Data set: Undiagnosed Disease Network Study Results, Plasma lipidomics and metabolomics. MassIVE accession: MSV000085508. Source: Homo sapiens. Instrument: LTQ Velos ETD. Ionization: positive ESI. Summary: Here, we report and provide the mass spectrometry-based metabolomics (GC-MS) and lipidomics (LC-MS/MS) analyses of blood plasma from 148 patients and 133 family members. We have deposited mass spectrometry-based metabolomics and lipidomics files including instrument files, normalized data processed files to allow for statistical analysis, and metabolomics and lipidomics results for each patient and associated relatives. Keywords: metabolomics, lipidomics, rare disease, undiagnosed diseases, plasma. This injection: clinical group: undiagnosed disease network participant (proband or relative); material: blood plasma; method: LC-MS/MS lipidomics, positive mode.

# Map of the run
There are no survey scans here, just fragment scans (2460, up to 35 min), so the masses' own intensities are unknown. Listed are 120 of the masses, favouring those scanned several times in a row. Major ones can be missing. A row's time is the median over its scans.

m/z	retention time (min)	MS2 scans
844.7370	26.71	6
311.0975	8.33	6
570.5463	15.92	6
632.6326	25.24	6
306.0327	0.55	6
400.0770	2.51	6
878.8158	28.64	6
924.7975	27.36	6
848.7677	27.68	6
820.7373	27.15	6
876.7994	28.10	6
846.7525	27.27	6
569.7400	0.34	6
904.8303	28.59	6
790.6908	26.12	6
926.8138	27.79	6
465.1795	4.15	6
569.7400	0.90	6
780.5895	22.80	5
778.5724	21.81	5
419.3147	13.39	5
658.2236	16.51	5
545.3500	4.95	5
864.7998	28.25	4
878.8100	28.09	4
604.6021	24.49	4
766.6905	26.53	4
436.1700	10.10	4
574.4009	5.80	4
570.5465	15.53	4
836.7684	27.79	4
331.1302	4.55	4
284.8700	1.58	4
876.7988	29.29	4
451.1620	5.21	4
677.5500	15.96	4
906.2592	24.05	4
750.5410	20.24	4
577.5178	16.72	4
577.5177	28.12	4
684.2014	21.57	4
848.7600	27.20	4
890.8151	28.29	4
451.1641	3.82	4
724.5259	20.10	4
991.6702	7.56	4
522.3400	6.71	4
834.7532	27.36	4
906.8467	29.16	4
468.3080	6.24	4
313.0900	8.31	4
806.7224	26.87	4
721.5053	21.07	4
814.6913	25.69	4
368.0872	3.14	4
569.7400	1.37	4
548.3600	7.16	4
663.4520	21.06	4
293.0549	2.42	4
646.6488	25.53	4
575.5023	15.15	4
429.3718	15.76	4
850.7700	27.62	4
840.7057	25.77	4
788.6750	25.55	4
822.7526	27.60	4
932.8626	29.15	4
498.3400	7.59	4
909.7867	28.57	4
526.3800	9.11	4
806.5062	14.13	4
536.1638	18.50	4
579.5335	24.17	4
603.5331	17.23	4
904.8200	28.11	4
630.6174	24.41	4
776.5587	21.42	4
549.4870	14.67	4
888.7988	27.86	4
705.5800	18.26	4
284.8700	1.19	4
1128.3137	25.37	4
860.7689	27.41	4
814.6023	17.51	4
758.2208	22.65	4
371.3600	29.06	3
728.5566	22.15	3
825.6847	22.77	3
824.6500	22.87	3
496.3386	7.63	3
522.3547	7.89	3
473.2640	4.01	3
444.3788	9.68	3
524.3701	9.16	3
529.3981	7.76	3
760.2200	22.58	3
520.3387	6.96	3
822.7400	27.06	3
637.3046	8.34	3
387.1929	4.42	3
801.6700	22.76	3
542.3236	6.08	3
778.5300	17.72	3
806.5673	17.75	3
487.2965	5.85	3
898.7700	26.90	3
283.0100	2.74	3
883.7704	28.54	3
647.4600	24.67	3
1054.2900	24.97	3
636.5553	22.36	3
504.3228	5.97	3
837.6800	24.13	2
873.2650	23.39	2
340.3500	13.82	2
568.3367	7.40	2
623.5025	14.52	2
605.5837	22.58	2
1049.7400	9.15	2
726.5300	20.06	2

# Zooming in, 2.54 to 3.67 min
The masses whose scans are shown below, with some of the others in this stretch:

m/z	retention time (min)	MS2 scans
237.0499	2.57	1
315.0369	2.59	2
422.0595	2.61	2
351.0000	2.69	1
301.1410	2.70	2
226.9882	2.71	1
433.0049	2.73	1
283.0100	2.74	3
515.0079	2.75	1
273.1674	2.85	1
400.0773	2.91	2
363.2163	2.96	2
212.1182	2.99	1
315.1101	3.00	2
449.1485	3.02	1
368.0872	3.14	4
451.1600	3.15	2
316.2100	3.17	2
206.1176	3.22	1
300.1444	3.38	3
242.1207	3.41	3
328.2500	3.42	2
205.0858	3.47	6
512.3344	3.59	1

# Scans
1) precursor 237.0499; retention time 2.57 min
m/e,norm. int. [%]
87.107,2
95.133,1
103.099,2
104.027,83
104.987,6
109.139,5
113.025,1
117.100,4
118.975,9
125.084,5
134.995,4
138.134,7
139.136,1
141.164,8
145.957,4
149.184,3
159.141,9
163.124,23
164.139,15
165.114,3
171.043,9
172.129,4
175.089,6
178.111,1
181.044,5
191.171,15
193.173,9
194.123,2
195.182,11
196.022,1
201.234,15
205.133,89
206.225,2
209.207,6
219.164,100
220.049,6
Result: No annotation.

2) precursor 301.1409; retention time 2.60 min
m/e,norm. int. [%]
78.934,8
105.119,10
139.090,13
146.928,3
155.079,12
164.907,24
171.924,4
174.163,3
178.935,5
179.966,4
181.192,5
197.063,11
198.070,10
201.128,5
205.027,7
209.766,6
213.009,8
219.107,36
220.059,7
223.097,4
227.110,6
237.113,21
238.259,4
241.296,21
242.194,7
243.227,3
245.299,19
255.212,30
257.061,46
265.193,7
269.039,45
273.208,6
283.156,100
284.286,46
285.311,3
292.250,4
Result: Ion formula probably C16H22NaO4+. Another ion of the same compound would help confirm this. Some main peaks are unassigned, so the spectrum may be mixed.

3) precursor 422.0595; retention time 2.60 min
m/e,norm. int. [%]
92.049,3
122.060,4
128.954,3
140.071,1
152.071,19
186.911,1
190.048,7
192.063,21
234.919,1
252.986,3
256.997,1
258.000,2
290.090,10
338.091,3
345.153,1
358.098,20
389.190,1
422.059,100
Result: Tentatively COc1ccnc(CS(=O)(=O)c2nc3ccc(OC(F)F)cc3[nH]2)c1OC (C16H15F2N3O5S, [M+Na]+). Another ion of the same compound would help confirm this. Estimated probability 0.50.

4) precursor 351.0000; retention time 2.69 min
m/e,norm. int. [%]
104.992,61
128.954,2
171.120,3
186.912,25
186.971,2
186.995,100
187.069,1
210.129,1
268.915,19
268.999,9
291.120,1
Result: Likely salt cluster ion: C8H12O8Na5+. Estimated probability 0.88.

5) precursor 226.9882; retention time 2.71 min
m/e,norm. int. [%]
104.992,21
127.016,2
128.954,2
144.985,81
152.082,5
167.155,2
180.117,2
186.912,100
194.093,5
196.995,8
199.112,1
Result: Likely salt cluster ion: C4H7O5Na4+. A better scan would help confirm this. Estimated probability 0.95.

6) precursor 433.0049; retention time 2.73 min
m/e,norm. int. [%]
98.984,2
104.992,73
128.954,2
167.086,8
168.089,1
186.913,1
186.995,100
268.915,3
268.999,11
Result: Likely salt cluster ion: C10H15O10Na6+. Estimated probability 0.87.

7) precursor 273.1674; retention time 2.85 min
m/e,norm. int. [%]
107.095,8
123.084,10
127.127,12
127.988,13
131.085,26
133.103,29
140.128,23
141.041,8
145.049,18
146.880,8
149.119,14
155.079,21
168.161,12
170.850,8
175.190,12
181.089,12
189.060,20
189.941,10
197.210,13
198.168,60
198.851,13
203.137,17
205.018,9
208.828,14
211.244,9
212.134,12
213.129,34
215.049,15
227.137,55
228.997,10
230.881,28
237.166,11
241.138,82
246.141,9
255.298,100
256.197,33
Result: Losses from the precursor: H3PO4 to 175.190. By mass alone: 131.085 C10H11+.

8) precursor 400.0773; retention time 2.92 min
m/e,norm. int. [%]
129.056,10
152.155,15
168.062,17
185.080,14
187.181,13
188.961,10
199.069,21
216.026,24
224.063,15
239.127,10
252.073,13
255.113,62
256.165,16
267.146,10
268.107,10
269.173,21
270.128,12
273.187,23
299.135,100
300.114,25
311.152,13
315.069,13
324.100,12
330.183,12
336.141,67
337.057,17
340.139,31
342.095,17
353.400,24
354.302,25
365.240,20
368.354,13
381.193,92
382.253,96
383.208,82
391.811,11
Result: Ion formula C16H16F2N3O5S+; adduct and structure open. A better scan would help confirm this. Some main peaks are unassigned, so the spectrum may be mixed.

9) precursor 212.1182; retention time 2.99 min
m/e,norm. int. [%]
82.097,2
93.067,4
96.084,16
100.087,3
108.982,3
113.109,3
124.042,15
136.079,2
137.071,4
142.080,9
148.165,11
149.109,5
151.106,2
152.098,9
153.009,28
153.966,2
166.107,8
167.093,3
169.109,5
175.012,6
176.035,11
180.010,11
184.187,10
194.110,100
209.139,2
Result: Ion formula probably C13H14N3+. A better scan would help confirm this. Some main peaks are unassigned, so the spectrum may be mixed.

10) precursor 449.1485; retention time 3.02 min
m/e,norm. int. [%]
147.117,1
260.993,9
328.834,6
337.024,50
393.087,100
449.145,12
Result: Losses from the precursor: C4H8 to 393.087. Ranked ion formulas (unconfirmed): C20H25N4O6S+ 0.49.

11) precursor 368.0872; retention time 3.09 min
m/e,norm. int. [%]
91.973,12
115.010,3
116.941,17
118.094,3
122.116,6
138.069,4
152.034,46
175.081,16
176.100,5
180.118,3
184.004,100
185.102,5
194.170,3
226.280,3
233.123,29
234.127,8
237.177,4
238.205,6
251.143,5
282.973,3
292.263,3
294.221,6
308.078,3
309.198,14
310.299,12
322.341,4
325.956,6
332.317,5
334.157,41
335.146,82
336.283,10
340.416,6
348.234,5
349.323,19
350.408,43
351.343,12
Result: Ion formula C16H16F2N3O3S+; adduct and structure open. A better scan would help confirm this.

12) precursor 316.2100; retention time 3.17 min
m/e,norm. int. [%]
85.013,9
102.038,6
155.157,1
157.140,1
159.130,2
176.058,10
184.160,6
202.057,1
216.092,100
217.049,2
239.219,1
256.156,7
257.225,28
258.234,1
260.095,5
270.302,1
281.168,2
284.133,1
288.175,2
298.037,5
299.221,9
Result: Ion formula probably C16H30NO5+. A better scan would help confirm this. Some main peaks are unassigned, so the spectrum may be mixed.

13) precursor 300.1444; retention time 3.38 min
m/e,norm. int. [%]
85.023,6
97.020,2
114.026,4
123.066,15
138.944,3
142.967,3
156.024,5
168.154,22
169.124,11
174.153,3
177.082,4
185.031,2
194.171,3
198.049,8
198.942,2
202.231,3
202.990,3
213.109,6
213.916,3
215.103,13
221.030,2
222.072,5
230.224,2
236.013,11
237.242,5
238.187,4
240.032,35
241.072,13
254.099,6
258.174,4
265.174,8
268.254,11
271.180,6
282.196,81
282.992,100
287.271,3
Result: Losses from the precursor: C3H9N to 241.072. By mass alone: 123.066 C5H7N4+.

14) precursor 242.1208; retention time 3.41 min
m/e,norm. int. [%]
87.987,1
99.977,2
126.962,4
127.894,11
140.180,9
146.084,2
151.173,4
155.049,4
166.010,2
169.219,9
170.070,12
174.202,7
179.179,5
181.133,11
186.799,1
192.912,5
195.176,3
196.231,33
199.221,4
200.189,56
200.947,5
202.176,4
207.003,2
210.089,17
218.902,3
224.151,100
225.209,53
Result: Ion formula probably C12H20NO2S+. A better scan would help confirm this. Some main peaks are unassigned, so the spectrum may be mixed.

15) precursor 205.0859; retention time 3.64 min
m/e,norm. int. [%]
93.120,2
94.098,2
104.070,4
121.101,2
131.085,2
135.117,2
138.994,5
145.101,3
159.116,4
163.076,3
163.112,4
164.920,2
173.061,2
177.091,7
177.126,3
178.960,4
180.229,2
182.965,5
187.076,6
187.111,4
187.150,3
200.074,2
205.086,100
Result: Losses from the precursor: H2O to 187.076, CO to 177.091, CH4O to 173.061, C2H2O to 163.076. Peaks explained: 187.076 C12H11O2+, 177.091 C11H13O2+, 163.076 C10H11O2+, 131.085 C10H11+, 121.101 C9H13+. Ion formula probably C12H13O3+.

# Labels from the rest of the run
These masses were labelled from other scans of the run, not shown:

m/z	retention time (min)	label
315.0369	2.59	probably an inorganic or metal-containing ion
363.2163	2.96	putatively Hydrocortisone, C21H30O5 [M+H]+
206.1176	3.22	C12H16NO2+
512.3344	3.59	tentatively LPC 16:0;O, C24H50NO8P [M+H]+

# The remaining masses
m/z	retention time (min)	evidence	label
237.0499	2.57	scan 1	unknown
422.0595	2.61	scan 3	tentatively COc1ccnc(CS(=O)(=O)c2nc3ccc(OC(F)F)cc3[nH]2)c1OC, C16H15F2N3O5S [M+Na]+
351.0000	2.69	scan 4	probably a salt cluster ion
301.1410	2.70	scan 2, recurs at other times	tentatively C16H22NaO4+ (the spectrum may be mixed) (perhaps background, or a peak's tail)
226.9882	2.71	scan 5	probably a salt cluster ion
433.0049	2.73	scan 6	probably a salt cluster ion
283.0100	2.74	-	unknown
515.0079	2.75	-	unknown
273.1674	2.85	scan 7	unknown
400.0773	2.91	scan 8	probably C16H16F2N3O5S+ (the spectrum may be mixed)
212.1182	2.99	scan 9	tentatively C13H14N3+ (the spectrum may be mixed)
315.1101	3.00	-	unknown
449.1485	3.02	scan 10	unknown
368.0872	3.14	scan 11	probably C16H16F2N3O3S+
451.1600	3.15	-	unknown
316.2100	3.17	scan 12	tentatively C16H30NO5+ (the spectrum may be mixed)
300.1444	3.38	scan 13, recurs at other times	unknown (perhaps background, or a peak's tail)
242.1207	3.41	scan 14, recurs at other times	tentatively C12H20NO2S+ (the spectrum may be mixed) (perhaps background, or a peak's tail)
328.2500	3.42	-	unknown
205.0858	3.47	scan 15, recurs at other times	tentatively C12H13O3+ (perhaps background, or a peak's tail)